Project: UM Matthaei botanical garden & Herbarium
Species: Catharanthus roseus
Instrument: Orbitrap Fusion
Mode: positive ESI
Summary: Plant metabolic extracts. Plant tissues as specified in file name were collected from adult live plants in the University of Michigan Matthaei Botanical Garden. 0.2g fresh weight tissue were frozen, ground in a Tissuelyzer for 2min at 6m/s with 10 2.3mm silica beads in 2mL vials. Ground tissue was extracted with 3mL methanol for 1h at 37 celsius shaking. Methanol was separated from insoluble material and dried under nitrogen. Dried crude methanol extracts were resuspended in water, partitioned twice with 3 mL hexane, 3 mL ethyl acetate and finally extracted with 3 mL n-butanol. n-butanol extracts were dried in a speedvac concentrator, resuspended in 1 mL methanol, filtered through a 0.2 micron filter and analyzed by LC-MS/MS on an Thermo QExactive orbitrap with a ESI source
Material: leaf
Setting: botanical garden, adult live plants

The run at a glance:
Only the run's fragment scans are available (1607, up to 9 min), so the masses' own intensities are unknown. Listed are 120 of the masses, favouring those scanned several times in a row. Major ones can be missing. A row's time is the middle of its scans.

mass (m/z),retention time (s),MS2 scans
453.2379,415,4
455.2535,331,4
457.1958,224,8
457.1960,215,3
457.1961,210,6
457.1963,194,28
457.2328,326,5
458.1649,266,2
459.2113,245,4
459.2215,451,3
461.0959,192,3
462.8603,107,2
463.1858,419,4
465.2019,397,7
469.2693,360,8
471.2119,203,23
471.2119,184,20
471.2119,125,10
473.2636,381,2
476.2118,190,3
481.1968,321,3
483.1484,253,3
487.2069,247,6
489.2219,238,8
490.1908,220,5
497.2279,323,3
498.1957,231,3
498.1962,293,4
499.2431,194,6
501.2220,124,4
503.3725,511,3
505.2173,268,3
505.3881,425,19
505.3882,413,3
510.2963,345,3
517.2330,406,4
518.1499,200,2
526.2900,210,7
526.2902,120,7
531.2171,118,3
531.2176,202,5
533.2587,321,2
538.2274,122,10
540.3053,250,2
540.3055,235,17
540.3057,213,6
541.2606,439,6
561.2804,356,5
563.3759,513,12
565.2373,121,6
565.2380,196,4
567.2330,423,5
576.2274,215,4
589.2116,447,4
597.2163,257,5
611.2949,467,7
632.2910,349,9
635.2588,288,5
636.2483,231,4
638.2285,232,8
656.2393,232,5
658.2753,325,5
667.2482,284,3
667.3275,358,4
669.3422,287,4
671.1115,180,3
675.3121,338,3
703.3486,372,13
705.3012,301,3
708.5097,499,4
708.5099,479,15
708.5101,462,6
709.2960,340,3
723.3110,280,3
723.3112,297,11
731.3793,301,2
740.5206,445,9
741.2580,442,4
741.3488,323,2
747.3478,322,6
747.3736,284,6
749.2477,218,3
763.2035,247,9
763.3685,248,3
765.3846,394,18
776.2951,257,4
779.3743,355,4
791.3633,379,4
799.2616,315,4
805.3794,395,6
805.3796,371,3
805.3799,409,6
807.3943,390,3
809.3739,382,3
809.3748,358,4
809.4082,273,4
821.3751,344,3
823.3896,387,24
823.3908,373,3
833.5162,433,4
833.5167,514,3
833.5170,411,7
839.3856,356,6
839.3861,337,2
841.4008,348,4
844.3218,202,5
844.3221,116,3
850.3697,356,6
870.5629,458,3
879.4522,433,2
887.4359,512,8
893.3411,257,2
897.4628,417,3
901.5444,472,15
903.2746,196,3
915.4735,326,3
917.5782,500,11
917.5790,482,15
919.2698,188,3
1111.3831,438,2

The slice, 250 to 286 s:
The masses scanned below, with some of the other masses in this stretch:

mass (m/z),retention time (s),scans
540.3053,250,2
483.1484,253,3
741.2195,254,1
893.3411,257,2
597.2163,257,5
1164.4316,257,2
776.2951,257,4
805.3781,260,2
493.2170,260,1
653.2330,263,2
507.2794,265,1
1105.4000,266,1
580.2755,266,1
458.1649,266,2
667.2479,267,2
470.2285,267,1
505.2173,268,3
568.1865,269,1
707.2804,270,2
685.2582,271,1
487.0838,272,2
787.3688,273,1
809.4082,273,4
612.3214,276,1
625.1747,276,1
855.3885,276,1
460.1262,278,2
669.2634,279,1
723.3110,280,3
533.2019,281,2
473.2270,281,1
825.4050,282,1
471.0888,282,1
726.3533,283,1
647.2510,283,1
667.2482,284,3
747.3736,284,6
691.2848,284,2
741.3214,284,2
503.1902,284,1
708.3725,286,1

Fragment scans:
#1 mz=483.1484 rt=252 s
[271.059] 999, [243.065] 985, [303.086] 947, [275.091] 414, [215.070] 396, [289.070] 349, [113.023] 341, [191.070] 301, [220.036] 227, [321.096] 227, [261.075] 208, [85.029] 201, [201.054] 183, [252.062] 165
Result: Ion C22H27O12+, likely [M+H]+ of C22H26O12; structure open. Confidence 0.88.
Fragment ions: 85.029 = C4H5O2+ | 113.023 = C5H5O3+ | 191.070 = C11H11O3+ | 201.054 = C12H9O3+ | 215.070 = C13H11O3+ | 220.036 = C11H8O5+• | 243.065 = C14H11O4+ | 252.062 = C12H12O6+• | 261.075 = C14H13O5+ | 271.059 = C15H11O5+ | 275.091 = C15H15O5+ | 289.070 = C15H13O6+ | 303.086 = C16H15O6+ | 321.096 = C16H17O7+

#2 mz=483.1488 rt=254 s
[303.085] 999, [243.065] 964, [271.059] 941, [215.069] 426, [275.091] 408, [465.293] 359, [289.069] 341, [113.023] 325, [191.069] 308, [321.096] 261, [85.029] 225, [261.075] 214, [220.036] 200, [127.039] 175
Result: Ion C22H27O12+, likely [M+H]+ of C22H26O12; structure open. Confidence 0.87.
Fragment ions: 85.029 = C4H5O2+ | 113.023 = C5H5O3+ | 127.039 = C6H7O3+ | 191.069 = C11H11O3+ | 220.036 = C11H8O5+• | 243.065 = C14H11O4+ | 261.075 = C14H13O5+ | 271.059 = C15H11O5+ | 275.091 = C15H15O5+ | 303.085 = C16H15O6+ | 321.096 = C16H17O7+

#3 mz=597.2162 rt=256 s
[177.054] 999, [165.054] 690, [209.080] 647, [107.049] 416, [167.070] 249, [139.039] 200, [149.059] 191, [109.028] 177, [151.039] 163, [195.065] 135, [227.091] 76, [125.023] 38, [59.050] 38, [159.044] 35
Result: The ion is C28H37O14+. Confidence 0.99.
Fragment ions: 107.049 = C7H7O+ | 109.028 = C6H5O2+ | 139.039 = C7H7O3+ | 149.059 = C9H9O2+ | 151.039 = C8H7O3+ | 165.054 = C9H9O3+ | 167.070 = C9H11O3+ | 177.054 = C10H9O3+ | 195.065 = C10H11O4+ | 209.080 = C11H13O4+ | 227.091 = C11H15O5+

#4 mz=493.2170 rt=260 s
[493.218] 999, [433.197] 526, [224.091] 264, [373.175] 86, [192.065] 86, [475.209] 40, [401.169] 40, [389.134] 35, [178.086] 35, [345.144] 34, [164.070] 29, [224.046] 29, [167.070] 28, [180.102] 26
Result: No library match. Candidate ion formulas, none certain: C24H33N2O9+ 0.44. Precursor loses C2H4O2 to 433.197.

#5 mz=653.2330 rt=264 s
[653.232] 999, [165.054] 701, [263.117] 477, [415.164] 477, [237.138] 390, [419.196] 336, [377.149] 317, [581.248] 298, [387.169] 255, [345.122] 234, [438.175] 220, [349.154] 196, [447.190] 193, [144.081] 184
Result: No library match. Formula: undetermined. By mass alone: 144.081 C10H10N+.

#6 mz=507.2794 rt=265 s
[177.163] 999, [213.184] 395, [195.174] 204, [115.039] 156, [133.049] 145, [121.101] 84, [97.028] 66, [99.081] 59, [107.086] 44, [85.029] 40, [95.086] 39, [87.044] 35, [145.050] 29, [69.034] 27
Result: The ion is C24H43O11+. Confidence 1.00. Class: Prenol lipids.
Fragment ions: 97.028 = C5H5O2+ | 99.081 = C6H11O+ | 107.086 = C8H11+ | 115.039 = C5H7O3+ | 121.101 = C9H13+ | 133.049 = C5H9O4+ | 177.163 = C13H21+ | 195.174 = C13H23O+ | 213.184 = C13H25O2+

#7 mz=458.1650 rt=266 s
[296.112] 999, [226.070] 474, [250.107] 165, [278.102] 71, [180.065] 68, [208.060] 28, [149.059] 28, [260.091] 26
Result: Ion C20H28NO11+, likely [M+H]+ of C20H27NO11; structure open. Confidence 0.81. Class: Carboxylic acids and derivatives.
Structure candidates for C20H27NO11 [M+H]+, most likely first: 13% C=CC1C(OC2OC(CO)C(O)C(O)C2O)OC=C2C(=O)N3C(C(=O)O)CC(O)C3CC21 (in silico) | 4% C=CC1C(OC2OC(CO)C(O)C(O)C2O)OC=C2C(=O)N3C(CC(O)C3C(=O)O)CC21 (in silico) | 83% something else
Fragment ions: 180.065 = C9H10NO3+ | 226.070 = C10H12NO5+ | 250.107 = C13H16NO4+ | 278.102 = C14H16NO5+ | 296.112 = C14H18NO6+

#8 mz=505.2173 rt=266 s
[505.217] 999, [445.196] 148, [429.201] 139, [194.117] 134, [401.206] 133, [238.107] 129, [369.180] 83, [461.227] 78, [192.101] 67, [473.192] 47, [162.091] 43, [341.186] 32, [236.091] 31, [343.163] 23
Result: Probably not a sample metabolite as such: calcium adduct ion, CaC16H39N3O12+. Confidence 0.62.

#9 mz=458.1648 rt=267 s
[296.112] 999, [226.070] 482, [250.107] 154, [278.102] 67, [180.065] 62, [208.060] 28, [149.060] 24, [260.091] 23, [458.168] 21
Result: Ion C20H28NO11+, likely [M+H]+ of C20H27NO11; structure open. Confidence 0.81.
Structure candidates for C20H27NO11 [M+H]+, most likely first: 13% C=CC1C(OC2OC(CO)C(O)C(O)C2O)OC=C2C(=O)N3C(C(=O)O)CC(O)C3CC21 (in silico) | 4% C=CC1C(OC2OC(CO)C(O)C(O)C2O)OC=C2C(=O)N3C(CC(O)C3C(=O)O)CC21 (in silico) | 83% something else
Fragment ions: 180.065 = C9H10NO3+ | 226.070 = C10H12NO5+ | 250.107 = C13H16NO4+ | 278.102 = C14H16NO5+ | 296.112 = C14H18NO6+ | 458.168 = C20H28NO11+ (precursor)

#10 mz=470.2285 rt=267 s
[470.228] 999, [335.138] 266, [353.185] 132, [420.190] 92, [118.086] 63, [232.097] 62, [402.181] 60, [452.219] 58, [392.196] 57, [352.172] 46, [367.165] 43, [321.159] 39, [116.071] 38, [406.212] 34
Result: Ion C25H32N3O6+, likely [M+H]+ of C25H31N3O6; structure open. Confidence 0.84.
Fragment ions: 116.071 = C5H10NO2+ | 118.086 = C5H12NO2+ | 232.097 = C13H14NO3+ | 321.159 = C20H21N2O2+ | 335.138 = C20H19N2O3+ | 353.185 = C21H25N2O3+ | 367.165 = C21H23N2O4+ | 392.196 = C23H26N3O3+ (C2H6O3 lost) | 402.181 = C24H24N3O3+ | 406.212 = C24H28N3O3+ (CH2O2 + H2O lost) | 420.190 = C24H26N3O4+ | 452.219 = C25H30N3O5+ (H2O lost) | 470.228 = C25H32N3O6+ (precursor)

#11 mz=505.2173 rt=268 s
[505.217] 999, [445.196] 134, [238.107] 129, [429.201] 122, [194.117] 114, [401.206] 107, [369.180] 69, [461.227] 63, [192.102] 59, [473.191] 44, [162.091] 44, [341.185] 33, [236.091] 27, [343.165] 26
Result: Probably not a sample metabolite as such: calcium adduct ion, CaC16H39N3O12+. Confidence 0.62.

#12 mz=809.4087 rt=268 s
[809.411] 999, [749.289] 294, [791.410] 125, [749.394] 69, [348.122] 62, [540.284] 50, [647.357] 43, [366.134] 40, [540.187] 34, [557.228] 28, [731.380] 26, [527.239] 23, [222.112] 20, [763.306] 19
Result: Ion formula probably C46H57N4O9+. A better scan would help confirm this.

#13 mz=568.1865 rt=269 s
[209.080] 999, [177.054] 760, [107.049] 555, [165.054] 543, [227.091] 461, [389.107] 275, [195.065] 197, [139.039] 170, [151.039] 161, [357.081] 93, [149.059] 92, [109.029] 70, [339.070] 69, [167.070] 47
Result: Ion formula probably C22H34NO16+. Confidence 0.73.
Fragment ions: 107.049 = C7H7O+ | 109.029 = C6H5O2+ | 139.039 = C7H7O3+ | 149.059 = C9H9O2+ | 151.039 = C8H7O3+ | 165.054 = C9H9O3+ | 167.070 = C9H11O3+ | 177.054 = C10H9O3+ | 195.065 = C10H11O4+ | 209.080 = C11H13O4+ | 227.091 = C11H15O5+ | 357.081 = C15H17O10+ | 389.107 = C16H21O11+

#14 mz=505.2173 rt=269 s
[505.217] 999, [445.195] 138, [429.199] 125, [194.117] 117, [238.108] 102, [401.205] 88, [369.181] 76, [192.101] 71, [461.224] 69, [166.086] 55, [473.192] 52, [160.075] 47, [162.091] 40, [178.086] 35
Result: Probably not a sample metabolite as such: calcium adduct ion, CaC16H39N3O12+. Confidence 0.62.

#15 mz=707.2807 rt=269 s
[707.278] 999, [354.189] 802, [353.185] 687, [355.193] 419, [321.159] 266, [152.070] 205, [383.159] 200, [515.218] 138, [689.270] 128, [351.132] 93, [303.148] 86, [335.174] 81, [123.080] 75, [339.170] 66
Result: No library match. Candidate ion formulas, none certain: C37H43N2O12+ 0.41. Precursor loses H2O to 689.270.

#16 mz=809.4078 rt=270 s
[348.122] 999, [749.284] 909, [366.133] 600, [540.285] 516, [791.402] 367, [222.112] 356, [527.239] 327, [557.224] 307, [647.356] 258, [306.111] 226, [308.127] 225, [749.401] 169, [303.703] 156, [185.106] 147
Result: Ion C46H57N4O9+, likely [M+H]+ of C46H56N4O9; structure open. A better scan would help confirm this. Confidence 0.78.
Structure candidates for C46H56N4O9 [M+H]+, most likely first: 8% CCC1(O)CN2CCc3c([nH]c4ccccc34)C1C(C=C(C(=O)OC)c1cc3c(cc1OC)N(C)C1C(O)(C(=O)OC)C(OC(C)=O)C4(CC)C=CCN5CCC31C54)C2 | 4% Leurosine, CCC12CN3CCc4c([nH]c5ccccc45)C(C(=O)OC)(c4cc5c(cc4OC)N(C)C4C(O)(C(=O)OC)C(OC(C)=O)C6(CC)C=CCN7CCC54C76)CC(C3)C1O2 | 3% CCC1(O)CN2CCC34C(=Nc5ccccc53)C(C(=O)OC)(c3cc5c(cc3OC)N(C)C3C(O)(C(=O)OC)C(OC(C)=O)C6(CC)C=CCN7CCC53C76)CC(C2)C14 | 85% something else
Fragment ions: 222.112 = C12H16NO3+ | 366.133 = C21H20NO5+ | 527.239 = C28H35N2O8+ | 540.285 = C33H38N3O4+ | 557.224 = C27H33N4O9+ | 647.356 = C39H51O8+ | 749.401 = C45H55N3O7+• | 791.402 = C46H55N4O8+ (H2O lost)

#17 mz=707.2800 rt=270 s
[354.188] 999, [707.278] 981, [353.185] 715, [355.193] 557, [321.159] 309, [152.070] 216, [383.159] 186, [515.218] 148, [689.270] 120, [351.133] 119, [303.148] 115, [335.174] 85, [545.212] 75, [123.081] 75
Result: Ion formula probably C37H43N2O12+. This ion alone may not settle the call. Confidence 0.52.
Fragment ions: 123.081 = C8H11O+ | 152.070 = C8H10NO2+ | 303.148 = C20H19N2O+ | 321.159 = C20H21N2O2+ | 351.133 = C20H19N2O4+ | 353.185 = C21H25N2O3+ | 383.159 = C21H23N2O5+ | 515.218 = C30H31N2O6+ | 545.212 = C27H33N2O10+ | 689.270 = C37H41N2O11+ (H2O lost) | 707.278 = C37H43N2O12+ (precursor)

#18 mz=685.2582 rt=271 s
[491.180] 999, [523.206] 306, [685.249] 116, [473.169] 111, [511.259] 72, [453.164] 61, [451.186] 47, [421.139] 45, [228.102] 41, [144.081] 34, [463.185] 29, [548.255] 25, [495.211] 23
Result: Ion C32H42N2NaO13+, likely [M+Na]+ of C32H42N2O13; structure open. This ion alone may not settle the call. Confidence 0.82.
Fragment ions: 228.102 = C14H14NO2+ | 473.169 = C25H26N2NaO6+ | 491.180 = C25H28N2NaO7+ | 511.259 = C30H36N2NaO4+ | 523.206 = C26H32N2NaO8+

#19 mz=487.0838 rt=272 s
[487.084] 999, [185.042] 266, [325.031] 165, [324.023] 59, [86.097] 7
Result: Tentatively Hyperoside, O=c1c(OC2OC(CO)C(O)C(O)C2O)c(-c2ccc(O)c(O)c2)oc2cc(O)cc(O)c12 or a related isomer (C21H20O12, [M+Na]+). Confidence 0.65. Class: Flavonoids.
Fragment ions: 185.042 = C6H10NaO5+ | 324.023 = C15H9NaO7+• | 325.031 = C15H10NaO7+ | 487.084 = C21H20NaO12+ (precursor)

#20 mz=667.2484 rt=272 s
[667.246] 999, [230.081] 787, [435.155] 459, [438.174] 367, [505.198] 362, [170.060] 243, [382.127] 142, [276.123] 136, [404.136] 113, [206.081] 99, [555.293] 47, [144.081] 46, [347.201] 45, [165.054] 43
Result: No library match. Formula: undetermined. Precursor loses C6H10O5 to 505.198. By mass alone: 144.081 C10H10N+.

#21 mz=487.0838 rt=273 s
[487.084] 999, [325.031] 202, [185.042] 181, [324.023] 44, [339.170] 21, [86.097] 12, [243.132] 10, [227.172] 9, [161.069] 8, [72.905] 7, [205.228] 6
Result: Tentatively Hyperoside, O=c1c(OC2OC(CO)C(O)C(O)C2O)c(-c2ccc(O)c(O)c2)oc2cc(O)cc(O)c12 or a related isomer (C21H20O12, [M+Na]+). Confidence 0.64. Class: Flavonoids.
Fragment ions: 185.042 = C6H10NaO5+ | 324.023 = C15H9NaO7+• | 325.031 = C15H10NaO7+ | 487.084 = C21H20NaO12+ (precursor)

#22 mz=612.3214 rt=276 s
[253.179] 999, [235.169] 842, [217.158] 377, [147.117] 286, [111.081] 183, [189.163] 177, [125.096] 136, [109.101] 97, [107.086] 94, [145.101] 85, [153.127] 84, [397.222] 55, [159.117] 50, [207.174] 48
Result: Ion C27H50NO14+, likely [M+NH4]+ of C27H46O14; structure open. Confidence 0.99.
Fragment ions: 107.086 = C8H11+ | 109.101 = C8H13+ | 111.081 = C7H11O+ | 125.096 = C8H13O+ | 145.101 = C11H13+ | 147.117 = C11H15+ | 153.127 = C10H17O+ | 159.117 = C12H15+ | 189.163 = C14H21+ | 207.174 = C14H23O+ | 217.158 = C15H21O+ | 235.169 = C15H23O2+ | 253.179 = C15H25O3+

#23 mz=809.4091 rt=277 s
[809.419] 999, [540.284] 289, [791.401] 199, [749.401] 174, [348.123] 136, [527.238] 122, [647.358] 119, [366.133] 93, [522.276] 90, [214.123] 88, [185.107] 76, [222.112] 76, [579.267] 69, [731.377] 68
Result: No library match. Formula: undetermined. Precursor loses H2O to 791.401, C6H10O5 to 647.358.

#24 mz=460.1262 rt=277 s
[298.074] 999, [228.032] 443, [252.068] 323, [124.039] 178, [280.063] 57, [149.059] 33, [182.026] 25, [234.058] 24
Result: Ion C19H26NO10S+, likely [M+H]+ of C19H25NO10S; structure open. Confidence 0.99.
Structure candidates for C19H25NO10S [M+H]+, most likely first: 22% C=CC1C(OC2OC(CO)C(O)C(O)C2O)OC=C2C(=O)N3C(CC21)SCC3C(=O)O (in silico) | 78% something else
Fragment ions: 124.039 = C6H6NO2+ | 228.032 = C9H10NO4S+ | 252.068 = C12H14NO3S+ | 280.063 = C13H14NO4S+ | 298.074 = C13H16NO5S+

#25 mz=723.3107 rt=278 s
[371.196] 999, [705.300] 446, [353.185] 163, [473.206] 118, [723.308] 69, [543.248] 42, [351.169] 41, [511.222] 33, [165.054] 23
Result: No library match. Candidate ion formulas, none certain: C38H47N2O12+ 0.18; C36H48N2NaO12+ 0.10. Precursor loses H2O to 705.300.

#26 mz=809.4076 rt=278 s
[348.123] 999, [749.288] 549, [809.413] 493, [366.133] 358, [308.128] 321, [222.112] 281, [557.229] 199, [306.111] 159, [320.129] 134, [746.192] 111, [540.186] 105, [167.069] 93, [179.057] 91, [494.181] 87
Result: Ion C46H57N4O9+, likely [M+H]+ of C46H56N4O9; structure open. A better scan would help confirm this. Confidence 0.89.
Structure candidates for C46H56N4O9 [M+H]+, most likely first: 10% CCC1(O)CN2CCc3c([nH]c4ccccc34)C1C(C=C(C(=O)OC)c1cc3c(cc1OC)N(C)C1C(O)(C(=O)OC)C(OC(C)=O)C4(CC)C=CCN5CCC31C54)C2 | 5% Leurosine, CCC12CN3CCc4c([nH]c5ccccc45)C(C(=O)OC)(c4cc5c(cc4OC)N(C)C4C(O)(C(=O)OC)C(OC(C)=O)C6(CC)C=CCN7CCC54C76)CC(C3)C1O2 | 4% CCC1(O)CN2CCC34C(=Nc5ccccc53)C(C(=O)OC)(c3cc5c(cc3OC)N(C)C3C(O)(C(=O)OC)C(OC(C)=O)C6(CC)C=CCN7CCC53C76)CC(C2)C14 | 81% something else
Fragment ions: 179.057 = C7H7N4O2+ | 222.112 = C12H16NO3+ | 308.128 = C19H18NO3+ | 320.129 = C20H18NO3+ | 348.123 = C21H18NO4+ | 494.181 = C27H28NO8+ | 540.186 = C26H28N4O9+• | 557.229 = C32H33N2O7+ | 809.413 = C46H57N4O9+ (precursor)

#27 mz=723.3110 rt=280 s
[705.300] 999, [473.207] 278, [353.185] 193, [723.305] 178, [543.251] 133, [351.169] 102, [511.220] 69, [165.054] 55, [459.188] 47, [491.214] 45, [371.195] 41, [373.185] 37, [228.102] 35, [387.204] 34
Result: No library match. Candidate ion formulas, none certain: C38H47N2O12+ 0.25. Precursor loses H2O to 705.300, C6H12O6 to 543.251.

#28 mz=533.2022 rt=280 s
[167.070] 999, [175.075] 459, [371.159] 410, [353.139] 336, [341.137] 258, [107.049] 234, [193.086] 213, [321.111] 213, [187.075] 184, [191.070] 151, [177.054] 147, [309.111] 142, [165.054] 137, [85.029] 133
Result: Tentatively COc1cc(C2Oc3c(OC)cc(C=CCO)cc3C2COC2OC(CO)C(O)C(O)C2O)cc(OC)c1O or a related isomer (C27H34O12, [M+H-H2O]+). Confidence 0.51.
Fragment ions: 85.029 = C4H5O2+ | 107.049 = C7H7O+ | 165.054 = C9H9O3+ | 167.070 = C9H11O3+ | 175.075 = C11H11O2+ | 177.054 = C10H9O3+ | 187.075 = C12H11O2+ | 191.070 = C11H11O3+ | 193.086 = C11H13O3+ | 309.111 = C19H17O4+ | 321.111 = C20H17O4+ | 341.137 = C20H21O5+ | 353.139 = C21H21O5+

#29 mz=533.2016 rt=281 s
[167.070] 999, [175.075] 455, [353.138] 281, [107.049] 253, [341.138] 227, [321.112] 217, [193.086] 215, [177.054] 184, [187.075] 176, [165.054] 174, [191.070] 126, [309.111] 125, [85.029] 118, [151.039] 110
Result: Tentatively COc1cc(C2Oc3c(OC)cc(C=CCO)cc3C2COC2OC(CO)C(O)C(O)C2O)cc(OC)c1O or a related isomer (C27H34O12, [M+H-H2O]+). Confidence 0.51. Class: 2-arylbenzofuran flavonoids.
Fragment ions: 85.029 = C4H5O2+ | 107.049 = C7H7O+ | 151.039 = C8H7O3+ | 165.054 = C9H9O3+ | 167.070 = C9H11O3+ | 175.075 = C11H11O2+ | 177.054 = C10H9O3+ | 187.075 = C12H11O2+ | 191.070 = C11H11O3+ | 193.086 = C11H13O3+ | 309.111 = C19H17O4+ | 321.112 = C20H17O4+ | 341.138 = C20H21O5+ | 353.138 = C21H21O5+

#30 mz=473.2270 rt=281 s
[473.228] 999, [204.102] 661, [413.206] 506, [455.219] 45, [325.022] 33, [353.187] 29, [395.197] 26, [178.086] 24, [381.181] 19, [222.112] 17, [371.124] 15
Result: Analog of Vindoline (CCC12C=CCN3CCC4(c5ccc(OC)cc5N(C)C4C(O)(C(=O)OC)C1OC(C)=O)C32); mass difference +15.9949, +O. 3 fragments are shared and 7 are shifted. So [M+H]+ of C25H32N2O7. Suggests an extra oxygen (hydroxylated or oxidized form). The scaffold is a hypothesis.
Fragment ions: 178.086 = C10H12NO2+ | 204.102 = C12H14NO2+ | 222.112 = C12H16NO3+ | 353.187 = C21H25N2O3+ | 381.181 = C22H25N2O4+ (C3H8O3 lost) | 395.197 = C23H27N2O4+ (C2H6O3 lost) | 413.206 = C23H29N2O5+ (C2H4O2 lost) | 455.219 = C25H31N2O6+ (H2O lost) | 473.228 = C25H33N2O7+ (precursor)

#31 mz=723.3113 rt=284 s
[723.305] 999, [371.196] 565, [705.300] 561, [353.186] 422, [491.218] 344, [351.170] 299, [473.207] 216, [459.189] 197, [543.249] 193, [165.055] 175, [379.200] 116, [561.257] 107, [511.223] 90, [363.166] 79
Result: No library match. Candidate ion formulas, none certain: C38H47N2O12+ 0.30. Precursor loses H2O to 705.300, C6H10O5 to 561.257, C6H12O6 to 543.249.

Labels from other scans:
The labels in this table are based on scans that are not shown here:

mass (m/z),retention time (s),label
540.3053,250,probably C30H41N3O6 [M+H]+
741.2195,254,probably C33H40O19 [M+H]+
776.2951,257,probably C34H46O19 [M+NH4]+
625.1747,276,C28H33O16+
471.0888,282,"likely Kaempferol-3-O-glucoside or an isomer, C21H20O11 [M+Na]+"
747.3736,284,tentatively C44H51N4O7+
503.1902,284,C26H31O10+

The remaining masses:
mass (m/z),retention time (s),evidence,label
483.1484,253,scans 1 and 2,probably C22H26O12 [M+H]+
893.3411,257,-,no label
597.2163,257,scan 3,C28H37O14+
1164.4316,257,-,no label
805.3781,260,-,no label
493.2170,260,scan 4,no label
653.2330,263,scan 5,no label
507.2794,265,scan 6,C24H43O11+
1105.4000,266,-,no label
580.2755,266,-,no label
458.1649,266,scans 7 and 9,probably C20H27NO11 [M+H]+
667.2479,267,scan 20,no label
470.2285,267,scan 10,probably C25H31N3O6 [M+H]+
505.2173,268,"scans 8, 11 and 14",probably a calcium adduct ion
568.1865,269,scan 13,tentatively C22H34NO16+
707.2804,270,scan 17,tentatively C37H43N2O12+
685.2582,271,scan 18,probably C32H42N2O13 [M+Na]+
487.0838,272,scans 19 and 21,"tentatively Hyperoside or an isomer, C21H20O12 [M+Na]+"
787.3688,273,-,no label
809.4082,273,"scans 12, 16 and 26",probably C46H56N4O9 [M+H]+
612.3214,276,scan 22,probably C27H46O14 [M+NH4]+
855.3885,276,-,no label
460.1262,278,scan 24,probably C19H25NO10S [M+H]+
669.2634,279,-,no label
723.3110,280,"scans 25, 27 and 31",no label
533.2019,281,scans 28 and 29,"tentatively COc1cc(C2Oc3c(OC)cc(C=CCO)cc3C2COC2OC(CO)C(O)C(O)C2O)cc(OC)c1O or an isomer, C27H34O12 [M+H-H2O]+"
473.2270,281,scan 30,probably C25H32N2O7 [M+H]+
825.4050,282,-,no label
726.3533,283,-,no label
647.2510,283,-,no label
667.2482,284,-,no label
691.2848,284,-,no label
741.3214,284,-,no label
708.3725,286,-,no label